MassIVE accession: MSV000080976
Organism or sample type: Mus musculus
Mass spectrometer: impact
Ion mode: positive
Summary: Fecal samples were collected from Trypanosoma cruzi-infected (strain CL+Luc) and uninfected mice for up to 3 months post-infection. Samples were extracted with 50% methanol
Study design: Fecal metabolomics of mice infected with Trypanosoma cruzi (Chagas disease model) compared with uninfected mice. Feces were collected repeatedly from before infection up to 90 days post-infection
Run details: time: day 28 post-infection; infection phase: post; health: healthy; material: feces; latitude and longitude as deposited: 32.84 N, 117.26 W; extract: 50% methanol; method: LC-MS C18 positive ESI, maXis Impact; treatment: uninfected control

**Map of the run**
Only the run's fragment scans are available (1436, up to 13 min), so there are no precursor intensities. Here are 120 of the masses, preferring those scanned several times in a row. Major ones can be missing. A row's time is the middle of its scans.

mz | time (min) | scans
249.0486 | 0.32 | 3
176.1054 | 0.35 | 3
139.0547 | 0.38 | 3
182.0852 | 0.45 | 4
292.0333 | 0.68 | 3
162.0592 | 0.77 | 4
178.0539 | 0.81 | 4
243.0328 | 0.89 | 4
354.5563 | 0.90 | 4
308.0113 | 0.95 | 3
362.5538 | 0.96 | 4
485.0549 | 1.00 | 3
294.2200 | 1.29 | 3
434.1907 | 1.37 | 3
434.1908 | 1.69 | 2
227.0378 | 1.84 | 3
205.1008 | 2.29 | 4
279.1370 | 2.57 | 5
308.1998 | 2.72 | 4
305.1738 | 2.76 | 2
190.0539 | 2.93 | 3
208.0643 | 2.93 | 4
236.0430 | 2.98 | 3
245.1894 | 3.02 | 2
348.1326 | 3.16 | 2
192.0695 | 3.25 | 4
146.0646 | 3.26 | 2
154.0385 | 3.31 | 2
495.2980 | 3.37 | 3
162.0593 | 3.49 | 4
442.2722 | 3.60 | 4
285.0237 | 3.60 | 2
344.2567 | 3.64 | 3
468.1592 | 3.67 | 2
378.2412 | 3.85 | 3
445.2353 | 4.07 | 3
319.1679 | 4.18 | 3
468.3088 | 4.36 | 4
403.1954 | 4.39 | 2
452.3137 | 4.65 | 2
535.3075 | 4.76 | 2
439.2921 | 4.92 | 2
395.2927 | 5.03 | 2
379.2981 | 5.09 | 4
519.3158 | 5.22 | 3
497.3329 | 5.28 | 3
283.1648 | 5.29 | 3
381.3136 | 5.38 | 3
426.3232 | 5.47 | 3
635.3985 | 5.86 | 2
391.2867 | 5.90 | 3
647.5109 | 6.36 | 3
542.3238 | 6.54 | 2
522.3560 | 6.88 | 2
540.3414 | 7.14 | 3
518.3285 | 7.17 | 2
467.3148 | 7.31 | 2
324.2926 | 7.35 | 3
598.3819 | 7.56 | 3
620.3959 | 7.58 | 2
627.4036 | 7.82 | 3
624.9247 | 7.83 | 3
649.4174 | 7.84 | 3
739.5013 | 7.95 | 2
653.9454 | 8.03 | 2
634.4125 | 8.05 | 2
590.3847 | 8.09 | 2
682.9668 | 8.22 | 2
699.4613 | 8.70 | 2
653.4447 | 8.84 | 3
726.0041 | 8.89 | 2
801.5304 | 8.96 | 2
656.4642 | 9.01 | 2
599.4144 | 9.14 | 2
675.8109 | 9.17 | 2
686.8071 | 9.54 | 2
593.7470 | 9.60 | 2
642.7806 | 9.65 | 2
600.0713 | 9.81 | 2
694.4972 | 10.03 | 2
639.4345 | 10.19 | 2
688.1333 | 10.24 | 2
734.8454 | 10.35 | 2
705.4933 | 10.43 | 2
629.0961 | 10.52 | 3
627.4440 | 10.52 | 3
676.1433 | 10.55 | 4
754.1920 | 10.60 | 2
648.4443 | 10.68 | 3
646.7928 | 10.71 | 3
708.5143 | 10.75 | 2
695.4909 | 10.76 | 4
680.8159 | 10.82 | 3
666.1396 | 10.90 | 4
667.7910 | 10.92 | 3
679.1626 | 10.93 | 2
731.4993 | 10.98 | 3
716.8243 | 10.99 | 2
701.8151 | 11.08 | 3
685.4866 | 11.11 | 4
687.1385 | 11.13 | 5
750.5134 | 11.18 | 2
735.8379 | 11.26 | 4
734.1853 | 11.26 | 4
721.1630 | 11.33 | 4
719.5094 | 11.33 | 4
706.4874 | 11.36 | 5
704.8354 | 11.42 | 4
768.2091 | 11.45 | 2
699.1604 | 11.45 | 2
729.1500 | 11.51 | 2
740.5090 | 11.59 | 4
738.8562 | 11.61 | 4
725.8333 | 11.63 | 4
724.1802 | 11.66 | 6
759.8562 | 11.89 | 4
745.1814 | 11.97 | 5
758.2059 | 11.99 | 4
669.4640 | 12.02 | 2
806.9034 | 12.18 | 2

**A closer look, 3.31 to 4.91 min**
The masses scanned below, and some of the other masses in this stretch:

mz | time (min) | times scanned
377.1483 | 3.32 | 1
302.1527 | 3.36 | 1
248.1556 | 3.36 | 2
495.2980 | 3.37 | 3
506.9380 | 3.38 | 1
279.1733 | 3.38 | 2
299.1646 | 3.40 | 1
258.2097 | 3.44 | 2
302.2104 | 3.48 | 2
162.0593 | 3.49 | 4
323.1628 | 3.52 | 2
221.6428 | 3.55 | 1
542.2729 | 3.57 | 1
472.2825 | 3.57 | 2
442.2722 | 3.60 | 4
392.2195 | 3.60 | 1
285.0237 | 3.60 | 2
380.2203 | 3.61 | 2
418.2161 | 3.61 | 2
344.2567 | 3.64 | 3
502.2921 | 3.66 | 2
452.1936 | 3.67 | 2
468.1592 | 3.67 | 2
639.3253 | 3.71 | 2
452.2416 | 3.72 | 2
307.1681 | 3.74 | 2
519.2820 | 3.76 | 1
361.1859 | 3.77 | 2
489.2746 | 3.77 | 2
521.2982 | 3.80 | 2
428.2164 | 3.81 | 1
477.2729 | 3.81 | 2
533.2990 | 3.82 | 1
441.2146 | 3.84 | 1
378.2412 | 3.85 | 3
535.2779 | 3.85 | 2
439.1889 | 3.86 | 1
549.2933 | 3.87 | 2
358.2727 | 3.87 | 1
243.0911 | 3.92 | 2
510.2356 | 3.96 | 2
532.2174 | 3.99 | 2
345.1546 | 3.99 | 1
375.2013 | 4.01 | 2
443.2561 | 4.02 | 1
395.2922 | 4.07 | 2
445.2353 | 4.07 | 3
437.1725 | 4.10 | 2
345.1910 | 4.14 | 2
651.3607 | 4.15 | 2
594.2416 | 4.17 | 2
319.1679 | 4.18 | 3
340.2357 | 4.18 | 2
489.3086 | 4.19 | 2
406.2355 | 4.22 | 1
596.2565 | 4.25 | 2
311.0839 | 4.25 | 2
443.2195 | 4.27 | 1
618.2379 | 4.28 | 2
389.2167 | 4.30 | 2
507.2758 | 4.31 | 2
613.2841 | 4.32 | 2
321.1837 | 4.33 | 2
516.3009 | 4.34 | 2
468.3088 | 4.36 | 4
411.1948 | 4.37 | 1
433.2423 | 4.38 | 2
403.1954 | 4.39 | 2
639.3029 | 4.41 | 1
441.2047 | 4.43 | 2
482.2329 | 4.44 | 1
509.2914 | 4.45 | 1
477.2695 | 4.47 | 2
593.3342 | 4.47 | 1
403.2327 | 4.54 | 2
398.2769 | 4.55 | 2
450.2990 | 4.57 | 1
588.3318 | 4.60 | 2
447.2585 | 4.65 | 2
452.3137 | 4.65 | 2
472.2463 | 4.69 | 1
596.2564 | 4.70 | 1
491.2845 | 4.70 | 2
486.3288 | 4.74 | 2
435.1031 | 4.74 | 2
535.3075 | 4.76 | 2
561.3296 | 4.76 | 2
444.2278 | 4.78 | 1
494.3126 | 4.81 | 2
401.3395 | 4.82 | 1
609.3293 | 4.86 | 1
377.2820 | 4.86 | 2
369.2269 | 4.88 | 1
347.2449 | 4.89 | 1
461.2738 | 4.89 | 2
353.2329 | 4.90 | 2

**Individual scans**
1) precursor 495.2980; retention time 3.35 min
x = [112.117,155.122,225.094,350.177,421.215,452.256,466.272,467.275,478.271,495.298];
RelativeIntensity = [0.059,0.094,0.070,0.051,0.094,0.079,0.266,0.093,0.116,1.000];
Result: Ion C28H39N4O4+, likely [M+H]+ of C28H38N4O4; structure open. (p = 0.77).
Possible structures for C28H38N4O4 [M+H]+ (probability):
  0.17 O=C1CC2NCCCNCCCCN(CCCN1)C(=O)CCc1ccc(O)c(c1)Oc1ccc2cc1 (in silico)
  0.83 something else
Peaks:
  225.094 C15H13O2+
  350.177 C22H24NO3+
  421.215 C25H29N2O4+
  452.256 C26H34N3O4+
  466.272 C27H36N3O4+
  478.271 C28H36N3O4+
  495.298 C28H39N4O4+ (precursor)

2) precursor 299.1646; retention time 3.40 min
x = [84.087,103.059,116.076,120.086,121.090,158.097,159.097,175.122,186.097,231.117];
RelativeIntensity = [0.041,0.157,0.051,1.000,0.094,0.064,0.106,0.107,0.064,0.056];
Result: Formula candidates: C11H27N2O5S+ 0.10.

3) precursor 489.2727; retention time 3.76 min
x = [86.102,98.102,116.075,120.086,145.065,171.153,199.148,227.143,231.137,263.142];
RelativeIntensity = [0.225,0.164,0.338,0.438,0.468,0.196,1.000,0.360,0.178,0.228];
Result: Best ion formula, uncertain: C25H37N4O6+. (p = 0.64).
Peaks:
  145.065 C10H9O+
  199.148 C15H19+
  231.137 C10H19N2O4+

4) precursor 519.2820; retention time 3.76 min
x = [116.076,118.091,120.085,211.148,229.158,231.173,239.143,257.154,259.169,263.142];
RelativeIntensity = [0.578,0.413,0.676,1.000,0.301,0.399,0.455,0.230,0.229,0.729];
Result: Ion C26H39N4O7+, likely [M+H]+ of C26H38N4O7; structure open. (p = 0.89). Class: Carboxylic acids and derivatives.
Peaks:
  211.148 C16H19+
  229.158 C11H21N2O3+
  231.173 C11H23N2O3+
  257.154 C17H21O2+

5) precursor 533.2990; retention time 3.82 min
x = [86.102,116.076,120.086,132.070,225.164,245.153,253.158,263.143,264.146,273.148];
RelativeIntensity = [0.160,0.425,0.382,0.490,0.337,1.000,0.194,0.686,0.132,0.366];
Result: Best ion formula, uncertain: C27H41N4O7+. (p = 0.58).
Peaks:
  225.164 C17H21+
  253.158 C13H21N2O3+
  273.148 C12H21N2O5+

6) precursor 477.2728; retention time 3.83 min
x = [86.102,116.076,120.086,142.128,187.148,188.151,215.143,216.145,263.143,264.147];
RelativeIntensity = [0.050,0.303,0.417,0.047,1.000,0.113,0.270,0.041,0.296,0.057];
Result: Ion C24H37N4O6+, likely [M+H]+ of C24H36N4O6; structure open. (p = 0.99).
Possible structures for C24H36N4O6 [M+H]+ (probability):
  0.13 CCC(C)C(NC(=O)C(N)C(C)O)C(=O)NC(Cc1ccccc1)C(=O)N1CCCC1C(=O)O (in silico)
  0.08 CC(C)CC(NC(=O)C(N)C(C)O)C(=O)NC(Cc1ccccc1)C(=O)N1CCCC1C(=O)O (in silico)
  0.79 something else
Peaks:
  187.148 C14H19+
  263.143 C14H19N2O3+

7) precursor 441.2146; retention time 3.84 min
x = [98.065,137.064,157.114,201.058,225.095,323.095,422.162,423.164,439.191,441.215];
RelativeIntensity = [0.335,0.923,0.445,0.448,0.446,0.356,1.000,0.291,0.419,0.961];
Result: Best ion formula, uncertain: C21H30N4NaO5+. Another ion of the same compound would help confirm this.

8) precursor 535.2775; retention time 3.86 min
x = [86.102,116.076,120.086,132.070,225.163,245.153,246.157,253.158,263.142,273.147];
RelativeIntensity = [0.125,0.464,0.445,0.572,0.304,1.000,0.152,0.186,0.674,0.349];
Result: Ion C26H39N4O8+, likely [M+H]+ of C26H38N4O8; structure open. (p = 0.93).
Peaks:
  273.147 C12H21N2O5+

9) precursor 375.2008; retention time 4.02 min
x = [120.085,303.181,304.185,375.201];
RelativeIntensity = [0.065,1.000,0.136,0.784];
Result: Ion C16H32NaO8+, likely [M+Na]+ of C16H32O8; structure open. (p = 0.95).
Possible structures for C16H32O8 [M+Na]+ (probability):
  0.10 CCCOCCOCCOCCOCCOCCOCCC(=O)O
  0.08 CC(C)OCCOCCOCCOCCOCCOCCC(=O)O
  0.82 something else

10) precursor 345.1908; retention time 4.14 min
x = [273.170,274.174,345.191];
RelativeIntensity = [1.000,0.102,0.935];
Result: Ion C15H30NaO7+, likely [M+Na]+ of C15H30O7; structure open. (p = 0.98).
Possible structures for C15H30O7 [M+Na]+ (probability):
  0.22 CC(O)COC(C)COC(C)COC(C)COCCC(=O)O
  0.12 CC(O)COC(C)COC(C)COC(C)COC(C)C(=O)O (in silico)
  0.07 CCCCOCCOCCOCCOCCOCCC(=O)O
  0.59 something else

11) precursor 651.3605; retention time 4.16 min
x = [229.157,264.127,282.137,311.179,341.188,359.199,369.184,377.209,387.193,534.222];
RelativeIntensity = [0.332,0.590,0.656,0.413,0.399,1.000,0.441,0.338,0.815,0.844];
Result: Ion C32H51N4O10+, likely [M+H]+ of C32H50N4O10; structure open. (p = 0.91). Class: Carboxylic acids and derivatives.
Possible structures for C32H50N4O10 [M+H]+ (probability):
  0.18 CC(C)CC(NC(=O)C(Cc1ccccc1)NCC(=O)C(O)C(O)C(O)CO)C(=O)NC(CC(C)C)C(=O)N1CCCC1C(=O)O (in silico)
  0.82 something else
Peaks:
  229.157 C11H21N2O3+
  282.137 C14H20NO5+
  341.188 C20H25N2O3+
  359.199 C20H27N2O4+
  369.184 C21H25N2O4+
  377.209 C20H29N2O5+

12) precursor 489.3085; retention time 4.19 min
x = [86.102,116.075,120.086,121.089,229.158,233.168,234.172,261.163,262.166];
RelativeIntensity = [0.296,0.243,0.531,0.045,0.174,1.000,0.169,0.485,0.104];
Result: Ion C26H41N4O5+, likely [M+H]+ of C26H40N4O5; structure open. (p = 1.00).
Peaks:
  261.163 C15H21N2O2+

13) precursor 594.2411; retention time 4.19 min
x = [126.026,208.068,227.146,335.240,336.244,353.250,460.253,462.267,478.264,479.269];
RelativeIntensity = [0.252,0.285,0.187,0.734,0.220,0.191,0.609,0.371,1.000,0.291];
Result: The ion is C26H44NO10S2+. (p = 1.00).
Peaks:
  227.146 C16H19O+

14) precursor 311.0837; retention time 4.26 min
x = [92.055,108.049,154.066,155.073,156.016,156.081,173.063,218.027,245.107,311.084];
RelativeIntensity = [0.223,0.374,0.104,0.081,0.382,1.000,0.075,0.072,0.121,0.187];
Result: Likely Sulfadimethoxine, COc1cc(NS(=O)(=O)c2ccc(N)cc2)nc(OC)n1 (C12H14N4O4S, [M+H]+). (p = 0.79).
Possible structures for C12H14N4O4S [M+H]+ (probability):
  0.79 Sulfadimethoxine, COc1cc(NS(=O)(=O)c2ccc(N)cc2)nc(OC)n1
  0.09 sulphamoprine, COc1cc(OC)nc(NS(=O)(=O)c2ccc(N)cc2)n1
  0.05 Sulfadoxine, COc1ncnc(NS(=O)(=O)c2ccc(N)cc2)c1OC
  0.07 something else
Peaks:
  92.055 C3H10NS+
  108.049 C3H10NOS+
  156.081 C11H10N+
  245.107 C12H13N4O2+
  311.084 C12H15N4O4S+ (precursor)

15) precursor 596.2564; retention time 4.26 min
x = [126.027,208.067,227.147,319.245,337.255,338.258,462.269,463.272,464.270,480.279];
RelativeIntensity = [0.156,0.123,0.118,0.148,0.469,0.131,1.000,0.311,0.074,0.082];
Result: The ion is C26H46NO10S2+. (p = 0.97)

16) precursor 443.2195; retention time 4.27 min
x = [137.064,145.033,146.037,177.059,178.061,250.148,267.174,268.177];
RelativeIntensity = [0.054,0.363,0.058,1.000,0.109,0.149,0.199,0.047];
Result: The ion is C24H31N2O6+. (p = 0.95)

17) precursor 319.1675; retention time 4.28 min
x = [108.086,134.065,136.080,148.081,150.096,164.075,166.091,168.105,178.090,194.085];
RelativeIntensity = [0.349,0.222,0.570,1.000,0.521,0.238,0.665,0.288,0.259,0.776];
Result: Best ion formula, uncertain: C17H23N2O4+. A better scan would help confirm this. Much of the strong signal is not assigned to this ion.

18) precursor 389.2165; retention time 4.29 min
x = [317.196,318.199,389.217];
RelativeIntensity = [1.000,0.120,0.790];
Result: [M+Na]+ of C17H34O8; best candidate, uncertain: CCCCOCCOCCOCCOCCOCCOCCC(=O)O. A better scan would help confirm this. (p = 0.63).
Possible structures for C17H34O8 [M+Na]+ (probability):
  0.63 CCCCOCCOCCOCCOCCOCCOCCC(=O)O
  0.37 something else

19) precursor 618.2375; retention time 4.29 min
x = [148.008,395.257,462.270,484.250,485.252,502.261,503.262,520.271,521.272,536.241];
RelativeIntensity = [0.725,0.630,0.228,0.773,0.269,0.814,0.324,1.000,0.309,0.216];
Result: [M+Na]+ of C26H45NO10S2; a weak lead is 3-Sulfocholyltaurine, CC(CCC(=O)NCCS(=O)(=O)O)C1CCC2C3C(O)CC4CC(OS(=O)(=O)O)CCC4(C)C3CC(O)C12C or something close to it. (p = 0.51). Class: Steroids and steroid derivatives.
Possible structures for C26H45NO10S2 [M+Na]+ (probability):
  0.13 3-Sulfocholyltaurine, CC(CCC(=O)NCCS(=O)(=O)O)C1CCC2C3C(O)CC4CC(OS(=O)(=O)O)CCC4(C)C3CC(O)C12C
  0.09 CC(CCC(=O)NCCS(=O)(=O)O)C1CCC2C3C(OS(=O)(=O)O)CC4CC(O)CCC4(C)C3CC(O)C12C
  0.07 CC(CCC(=O)NCCS(=O)(=O)O)C1CCC2C3C(OS(=O)(=O)O)C(O)C4CC(O)CCC4(C)C3CCC12C
  0.71 something else
Peaks:
  148.008 C4H6NO3S+
  520.271 C26H43NNaO6S+
  536.241 C24H42NO8S2+

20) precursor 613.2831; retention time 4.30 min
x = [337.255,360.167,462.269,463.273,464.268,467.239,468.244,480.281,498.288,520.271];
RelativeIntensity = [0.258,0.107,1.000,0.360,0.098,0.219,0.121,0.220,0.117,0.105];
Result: Appears at about the same time as scan 19, and the two masses fit one molecule, C26H45NO10S2, as [M+Na]+ there and [M+NH4]+ here. The ion is then C26H49N2O10S2+.
Possible structures for C26H45NO10S2 [M+NH4]+ (probability):
  0.42 3-Sulfocholyltaurine, CC(CCC(=O)NCCS(=O)(=O)O)C1CCC2C3C(O)CC4CC(OS(=O)(=O)O)CCC4(C)C3CC(O)C12C
  0.06 CC(CCC(=O)NCCS(=O)(=O)O)C1CCC2C3C(OS(=O)(=O)O)CC4CC(O)CCC4(C)C3CC(O)C12C
  0.52 something else
Peaks:
  462.269 C22H40NO9+

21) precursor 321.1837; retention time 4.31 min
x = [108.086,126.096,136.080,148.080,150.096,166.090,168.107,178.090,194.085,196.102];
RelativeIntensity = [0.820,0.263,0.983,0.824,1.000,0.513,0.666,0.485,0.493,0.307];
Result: Best ion formula, uncertain: C17H25N2O4+. The call may need more than this one scan. Much of the strong signal is not assigned to this ion.

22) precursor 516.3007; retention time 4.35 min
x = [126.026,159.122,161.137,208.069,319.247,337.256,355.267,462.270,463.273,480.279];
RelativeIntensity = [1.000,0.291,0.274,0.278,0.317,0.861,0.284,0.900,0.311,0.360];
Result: The ion is C26H46NO7S+. (p = 0.98). Class: Steroids and steroid derivatives.
Peaks:
  159.122 C9H19S+
  161.137 C9H21S+
  462.270 C26H40NO4S+
  480.279 C26H42NO5S+

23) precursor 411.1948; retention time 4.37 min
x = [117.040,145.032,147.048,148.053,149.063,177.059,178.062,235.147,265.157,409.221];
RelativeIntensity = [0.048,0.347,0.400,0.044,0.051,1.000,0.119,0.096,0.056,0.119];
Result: [M+H]+ of C23H26N2O5; best candidate, uncertain: COc1cc(C=CC(=O)NCCCCNC(=O)C=Cc2ccc(O)cc2)ccc1O. A better scan would help confirm this. (p = 0.61).
Possible structures for C23H26N2O5 [M+H]+ (probability):
  0.61 COc1cc(C=CC(=O)NCCCCNC(=O)C=Cc2ccc(O)cc2)ccc1O
  0.39 something else
Peaks:
  235.147 C13H19N2O2+
  265.157 C14H21N2O3+

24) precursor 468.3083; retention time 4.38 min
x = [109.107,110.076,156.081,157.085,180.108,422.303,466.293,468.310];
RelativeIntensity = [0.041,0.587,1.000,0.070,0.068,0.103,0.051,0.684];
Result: Ion C24H42N3O6+, likely [M+H]+ of C24H41N3O6; structure open. A better scan would help confirm this. (p = 0.74).
Peaks:
  156.081 C11H10N+
  422.303 C23H40N3O4+
  468.310 C24H42N3O6+ (precursor)

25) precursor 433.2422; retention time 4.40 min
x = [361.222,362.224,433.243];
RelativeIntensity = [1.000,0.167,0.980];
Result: Ion C19H38NaO9+, likely [M+Na]+ of C19H38O9; structure open. (p = 0.72).
Possible structures for C19H38O9 [M+Na]+ (probability):
  0.23 CCCCOCCOCCOCCOCCOCCOCCOCCC(=O)O
  0.77 something else

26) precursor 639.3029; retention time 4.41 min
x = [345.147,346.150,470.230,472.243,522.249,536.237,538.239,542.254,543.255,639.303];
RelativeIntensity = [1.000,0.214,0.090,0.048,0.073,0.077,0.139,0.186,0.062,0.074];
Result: Best ion formula, uncertain: C33H43N4O9+. A better scan would help confirm this. (p = 0.65).
Peaks:
  345.147 C18H21N2O5+
  470.230 C25H32N3O6+
  538.239 C32H32N3O5+
  542.254 C28H36N3O8+
  639.303 C33H43N4O9+ (precursor)

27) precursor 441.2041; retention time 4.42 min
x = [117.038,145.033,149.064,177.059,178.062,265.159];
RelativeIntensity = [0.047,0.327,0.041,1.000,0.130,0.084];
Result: [M+H]+ of Diferuloyl putrescine (C24H28N2O6); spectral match. COc1cc(C=CC(=O)NCCCCNC(=O)C=Cc2ccc(O)c(OC)c2)ccc1O

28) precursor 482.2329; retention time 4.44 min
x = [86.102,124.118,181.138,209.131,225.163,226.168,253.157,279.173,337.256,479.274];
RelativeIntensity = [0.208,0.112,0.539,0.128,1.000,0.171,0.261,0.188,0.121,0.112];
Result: Best ion formula, uncertain: C26H32N3O6+. Another ion of the same compound would help confirm this. (p = 0.79).
Peaks:
  209.131 C11H17N2O2+
  225.163 C12H21N2O2+
  253.157 C13H21N2O3+
  279.173 C15H23N2O3+

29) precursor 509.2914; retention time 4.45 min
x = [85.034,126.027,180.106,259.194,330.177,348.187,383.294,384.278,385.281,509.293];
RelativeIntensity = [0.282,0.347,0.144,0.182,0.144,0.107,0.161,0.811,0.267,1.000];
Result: Ion C23H45N2O8S+, likely [M+H]+ of C23H44N2O8S; structure open. (p = 0.91).
Possible structures for C23H44N2O8S [M+H]+ (probability):
  0.22 C[N+](C)(C)CC(CC(=O)[O-])OC(=O)CCCCCCCCCCCCC(=O)NCCS(=O)(=O)O (in silico)
  0.78 something else
Peaks:
  180.106 C7H18NO2S+
  259.194 C14H27O4+
  330.177 C16H28NO4S+
  348.187 C16H30NO5S+
  383.294 C21H39N2O4+
  384.278 C21H38NO5+
  509.293 C23H45N2O8S+ (precursor)

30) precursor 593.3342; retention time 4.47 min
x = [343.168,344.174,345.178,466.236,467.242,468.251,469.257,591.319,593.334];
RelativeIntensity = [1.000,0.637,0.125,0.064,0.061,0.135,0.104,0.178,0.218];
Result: Ion C33H45N4O6+, likely [M+H]+ of C33H44N4O6; structure open. (p = 0.88).
Possible structures for C33H44N4O6 [M+H]+ (probability):
  0.12 CCC1=C(C)C(=O)NC1CC1=NC(=Cc2[nH]c(CC3NC(=O)C(CC)C3C)c(C)c2CCC(=O)O)C(CCC(=O)O)=C1C (in silico)
  0.04 CCC=C(C)C(Cc1[nH]c(C=C2N=C(CC3NC(=O)C(C)=C3CC)C(C)=C2CCC(=O)O)c(CCC(=O)O)c1C)NC=O
  0.84 something else
Peaks:
  466.236 C26H32N3O5+
  467.242 C28H35O6+
  468.251 C26H34N3O5+
  469.257 C28H37O6+
  593.334 C33H45N4O6+ (precursor)

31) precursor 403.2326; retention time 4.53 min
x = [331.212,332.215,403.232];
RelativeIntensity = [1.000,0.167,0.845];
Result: Ion C18H36NaO8+, likely [M+Na]+ of C18H36O8; structure open. (p = 0.85)

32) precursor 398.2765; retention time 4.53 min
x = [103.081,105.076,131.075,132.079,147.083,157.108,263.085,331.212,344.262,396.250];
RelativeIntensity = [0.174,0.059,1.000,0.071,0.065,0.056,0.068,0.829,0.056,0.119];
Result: Elutes with scan 31, and the two masses fit one molecule, C18H36O8, as [M+Na]+ there and [M+NH4]+ here. The ion is then C18H40NO8+.
Peaks:
  331.212 C17H31O6+

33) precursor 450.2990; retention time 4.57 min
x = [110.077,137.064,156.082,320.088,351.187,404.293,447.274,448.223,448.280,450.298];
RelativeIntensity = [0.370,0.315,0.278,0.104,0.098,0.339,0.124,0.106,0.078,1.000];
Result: Best ion formula, uncertain: C24H40N3O5+. A better scan would help confirm this.

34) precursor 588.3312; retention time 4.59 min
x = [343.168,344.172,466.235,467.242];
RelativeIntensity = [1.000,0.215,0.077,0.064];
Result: Formula candidates: C29H51NO9P+ 0.17.

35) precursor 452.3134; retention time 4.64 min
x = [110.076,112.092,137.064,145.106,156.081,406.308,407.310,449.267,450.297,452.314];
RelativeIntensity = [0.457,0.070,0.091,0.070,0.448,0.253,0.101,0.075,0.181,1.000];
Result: Best ion formula, uncertain: C24H42N3O5+. A better scan would help confirm this.

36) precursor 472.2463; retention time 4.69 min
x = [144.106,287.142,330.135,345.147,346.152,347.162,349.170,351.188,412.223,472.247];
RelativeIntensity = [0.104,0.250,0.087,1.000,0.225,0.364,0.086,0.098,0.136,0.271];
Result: Ion C25H34N3O6+, likely [M+H]+ of C25H33N3O6; structure open. (p = 0.85). Class: Tetrapyrroles and derivatives. A better scan would help confirm this.
Peaks:
  287.142 C16H19N2O3+
  330.135 C18H20NO5+
  345.147 C18H21N2O5+
  347.162 C18H23N2O5+
  412.223 C23H30N3O4+
  472.247 C25H34N3O6+ (precursor)

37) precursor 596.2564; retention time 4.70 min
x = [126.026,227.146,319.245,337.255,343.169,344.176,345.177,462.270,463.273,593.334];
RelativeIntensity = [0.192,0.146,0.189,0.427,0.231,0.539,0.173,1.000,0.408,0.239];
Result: [M+H]+ of C26H45NO10S2; a weak lead is 3-Sulfocholyltaurine, CC(CCC(=O)NCCS(=O)(=O)O)C1CCC2C3C(O)CC4CC(OS(=O)(=O)O)CCC4(C)C3CC(O)C12C or something close to it. (p = 0.52). Class: Steroids and steroid derivatives.
Possible structures for C26H45NO10S2 [M+H]+ (probability):
  0.42 3-Sulfocholyltaurine, CC(CCC(=O)NCCS(=O)(=O)O)C1CCC2C3C(O)CC4CC(OS(=O)(=O)O)CCC4(C)C3CC(O)C12C
  0.06 CC(CCC(=O)NCCS(=O)(=O)O)C1CCC2C3C(OS(=O)(=O)O)CC4CC(O)CCC4(C)C3CC(O)C12C
  0.52 something else

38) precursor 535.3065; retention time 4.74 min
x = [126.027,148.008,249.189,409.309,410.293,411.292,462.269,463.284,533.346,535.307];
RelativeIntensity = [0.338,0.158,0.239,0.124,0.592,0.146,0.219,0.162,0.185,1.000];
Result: Best ion formula, uncertain: C25H47N2O8S+. (p = 0.64).
Possible structures for C25H46N2O8S [M+H]+ (probability):
  0.22 C[N+](C)(C)CC(CC(=O)[O-])OC(=O)CCCCCCCC=CCCCCCC(=O)NCCS(=O)(=O)O (in silico)
  0.78 something else
Peaks:
  148.008 C4H6NO3S+
  535.307 C25H47N2O8S+ (precursor)

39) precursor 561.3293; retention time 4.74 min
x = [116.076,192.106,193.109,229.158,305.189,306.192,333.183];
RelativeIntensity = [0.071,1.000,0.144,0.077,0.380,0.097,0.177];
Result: Best ion formula, uncertain: C29H45N4O7+.

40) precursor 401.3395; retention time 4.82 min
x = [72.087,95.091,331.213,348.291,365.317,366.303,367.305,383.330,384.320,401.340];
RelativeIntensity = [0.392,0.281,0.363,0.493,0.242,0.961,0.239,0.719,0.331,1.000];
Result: Ion C22H45N2O4+, likely [M+H]+ of C22H44N2O4; structure open. (p = 0.91).
Peaks:
  348.291 C22H38NO2+
  365.317 C22H41N2O2+
  366.303 C22H40NO3+
  383.330 C22H43N2O3+
  401.340 C22H45N2O4+ (precursor)

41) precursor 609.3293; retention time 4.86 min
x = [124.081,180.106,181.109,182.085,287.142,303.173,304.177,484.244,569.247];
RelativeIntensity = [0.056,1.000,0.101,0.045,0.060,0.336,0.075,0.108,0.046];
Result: Ion C33H45N4O7+, likely [M+H]+ of C33H44N4O7; structure open.

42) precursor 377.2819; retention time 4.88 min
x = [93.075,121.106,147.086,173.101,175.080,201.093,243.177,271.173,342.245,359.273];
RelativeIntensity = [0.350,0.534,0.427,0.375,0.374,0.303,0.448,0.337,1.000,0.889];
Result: Best ion formula, uncertain: C22H37N2O3+. A better scan would help confirm this. Much of the strong signal is not assigned to this ion.

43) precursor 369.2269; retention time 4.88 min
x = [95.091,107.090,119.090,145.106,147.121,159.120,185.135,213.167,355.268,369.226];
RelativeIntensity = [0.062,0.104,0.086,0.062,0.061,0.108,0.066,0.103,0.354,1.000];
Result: Best ion formula, uncertain: C18H34NaO6+. Another ion of the same compound would help confirm this.

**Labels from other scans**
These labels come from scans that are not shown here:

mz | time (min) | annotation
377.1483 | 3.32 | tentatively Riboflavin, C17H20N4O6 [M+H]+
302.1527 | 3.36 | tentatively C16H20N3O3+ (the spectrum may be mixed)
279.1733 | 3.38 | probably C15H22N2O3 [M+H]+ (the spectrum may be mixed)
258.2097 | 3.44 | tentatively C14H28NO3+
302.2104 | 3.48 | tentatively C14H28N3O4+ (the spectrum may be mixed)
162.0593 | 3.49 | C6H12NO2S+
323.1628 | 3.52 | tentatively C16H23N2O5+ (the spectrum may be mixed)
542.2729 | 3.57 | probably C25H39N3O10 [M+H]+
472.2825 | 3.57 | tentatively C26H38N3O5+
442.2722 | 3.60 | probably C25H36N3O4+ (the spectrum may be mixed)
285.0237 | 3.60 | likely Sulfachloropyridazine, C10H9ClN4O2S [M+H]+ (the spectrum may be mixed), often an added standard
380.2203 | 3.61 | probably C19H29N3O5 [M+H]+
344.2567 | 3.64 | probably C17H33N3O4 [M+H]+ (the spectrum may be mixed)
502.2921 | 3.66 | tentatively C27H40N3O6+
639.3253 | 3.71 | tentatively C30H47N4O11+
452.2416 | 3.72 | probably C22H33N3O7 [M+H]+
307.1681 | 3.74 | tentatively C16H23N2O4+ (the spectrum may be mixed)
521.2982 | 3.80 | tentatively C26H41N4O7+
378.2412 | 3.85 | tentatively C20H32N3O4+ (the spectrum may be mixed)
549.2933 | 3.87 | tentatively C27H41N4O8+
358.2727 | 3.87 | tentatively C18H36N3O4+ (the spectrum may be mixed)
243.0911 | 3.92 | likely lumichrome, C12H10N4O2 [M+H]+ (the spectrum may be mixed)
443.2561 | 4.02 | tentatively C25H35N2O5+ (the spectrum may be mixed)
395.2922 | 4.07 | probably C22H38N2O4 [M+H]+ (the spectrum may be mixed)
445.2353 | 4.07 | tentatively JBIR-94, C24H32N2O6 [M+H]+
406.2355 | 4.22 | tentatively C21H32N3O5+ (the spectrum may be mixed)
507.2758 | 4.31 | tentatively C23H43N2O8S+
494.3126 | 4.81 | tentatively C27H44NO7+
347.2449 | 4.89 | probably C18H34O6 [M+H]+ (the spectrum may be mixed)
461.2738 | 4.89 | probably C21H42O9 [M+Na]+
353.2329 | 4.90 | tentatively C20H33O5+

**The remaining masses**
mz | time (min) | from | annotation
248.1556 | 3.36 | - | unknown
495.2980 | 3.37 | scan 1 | probably C28H38N4O4 [M+H]+
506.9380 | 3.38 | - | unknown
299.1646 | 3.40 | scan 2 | unknown
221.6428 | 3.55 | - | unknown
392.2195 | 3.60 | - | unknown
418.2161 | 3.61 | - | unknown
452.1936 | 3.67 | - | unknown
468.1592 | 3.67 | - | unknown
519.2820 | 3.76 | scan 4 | probably C26H38N4O7 [M+H]+
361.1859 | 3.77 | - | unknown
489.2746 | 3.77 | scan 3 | tentatively C25H37N4O6+
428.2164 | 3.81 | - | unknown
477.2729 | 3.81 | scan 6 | probably C24H36N4O6 [M+H]+
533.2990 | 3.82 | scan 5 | tentatively C27H41N4O7+
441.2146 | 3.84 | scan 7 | tentatively C21H30N4NaO5+
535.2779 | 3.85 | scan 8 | probably C26H38N4O8 [M+H]+
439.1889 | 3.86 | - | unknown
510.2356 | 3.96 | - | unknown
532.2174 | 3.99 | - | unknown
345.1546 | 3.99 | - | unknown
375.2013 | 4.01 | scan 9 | probably C16H32O8 [M+Na]+
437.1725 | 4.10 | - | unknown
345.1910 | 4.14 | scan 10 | probably C15H30O7 [M+Na]+
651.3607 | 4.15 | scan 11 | probably C32H50N4O10 [M+H]+
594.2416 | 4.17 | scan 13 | C26H44NO10S2+
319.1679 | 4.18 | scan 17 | tentatively C17H23N2O4+ (the spectrum may be mixed)
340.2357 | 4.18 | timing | probably [M+NH4]+ of the molecule that gives 345.1910 (C15H30O7)
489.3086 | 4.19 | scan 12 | probably C26H40N4O5 [M+H]+
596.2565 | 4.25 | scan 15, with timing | probably [M+H]+ of the molecule that gives 618.2379 (tentatively 3-Sulfocholyltaurine or an isomer)
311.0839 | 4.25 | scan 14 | likely Sulfadimethoxine, C12H14N4O4S [M+H]+, often an added standard
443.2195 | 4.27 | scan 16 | C24H31N2O6+
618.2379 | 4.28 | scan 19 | tentatively 3-Sulfocholyltaurine or an isomer, C26H45NO10S2 [M+Na]+
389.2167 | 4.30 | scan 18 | tentatively CCCCOCCOCCOCCOCCOCCOCCC(=O)O, C17H34O8 [M+Na]+, usually a lab contaminant
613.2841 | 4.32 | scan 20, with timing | probably [M+NH4]+ of the molecule that gives 618.2379 (tentatively 3-Sulfocholyltaurine or an isomer)
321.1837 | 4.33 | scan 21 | tentatively C17H25N2O4+ (the spectrum may be mixed)
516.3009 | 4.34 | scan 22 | C26H46NO7S+
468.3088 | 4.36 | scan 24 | probably C24H41N3O6 [M+H]+
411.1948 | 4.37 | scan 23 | tentatively COc1cc(C=CC(=O)NCCCCNC(=O)C=Cc2ccc(O)cc2)ccc1O, C23H26N2O5 [M+H]+
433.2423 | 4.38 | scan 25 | probably C19H38O9 [M+Na]+
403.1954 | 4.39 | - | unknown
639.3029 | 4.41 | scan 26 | tentatively C33H43N4O9+
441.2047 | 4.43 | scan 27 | putatively Diferuloyl putrescine, C24H28N2O6 [M+H]+
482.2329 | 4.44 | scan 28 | tentatively C26H32N3O6+
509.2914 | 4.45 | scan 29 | probably C23H44N2O8S [M+H]+
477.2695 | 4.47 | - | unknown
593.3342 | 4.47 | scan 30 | probably C33H44N4O6 [M+H]+
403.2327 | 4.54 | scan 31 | probably C18H36O8 [M+Na]+
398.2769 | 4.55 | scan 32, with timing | probably [M+NH4]+ of the molecule that gives 403.2327 (C18H36O8)
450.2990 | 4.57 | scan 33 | tentatively C24H40N3O5+
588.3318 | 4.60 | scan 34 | unknown
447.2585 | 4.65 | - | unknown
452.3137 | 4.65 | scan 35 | tentatively C24H42N3O5+
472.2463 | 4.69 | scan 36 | probably C25H33N3O6 [M+H]+
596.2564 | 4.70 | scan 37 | tentatively 3-Sulfocholyltaurine or an isomer, C26H45NO10S2 [M+H]+
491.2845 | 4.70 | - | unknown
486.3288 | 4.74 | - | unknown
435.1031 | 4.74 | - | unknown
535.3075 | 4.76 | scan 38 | tentatively C25H47N2O8S+
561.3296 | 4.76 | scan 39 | tentatively C29H45N4O7+
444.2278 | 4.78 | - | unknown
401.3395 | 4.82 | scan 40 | probably C22H44N2O4 [M+H]+
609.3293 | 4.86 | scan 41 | probably C33H44N4O7 [M+H]+
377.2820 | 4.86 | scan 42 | tentatively C22H37N2O3+ (the spectrum may be mixed)
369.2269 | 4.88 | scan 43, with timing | probably [M+Na]+ of the molecule that gives 347.2449 (C18H34O6)

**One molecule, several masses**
- At 4.14 min, 2 masses probably come from one molecule, C15H30O7: 345.1910 [M+Na]+ and 340.2357 [M+NH4]+.
- At 4.28 min, 3 masses probably come from one molecule, tentatively 3-Sulfocholyltaurine or an isomer (C26H45NO10S2): 618.2379 [M+Na]+, 596.2565 [M+H]+ and 613.2841 [M+NH4]+.
- At 4.54 min, 2 masses probably come from one molecule, C18H36O8: 403.2327 [M+Na]+ and 398.2769 [M+NH4]+.
- At 4.89 min, 2 masses probably come from one molecule, C18H34O6: 347.2449 [M+H]+ and 369.2269 [M+Na]+.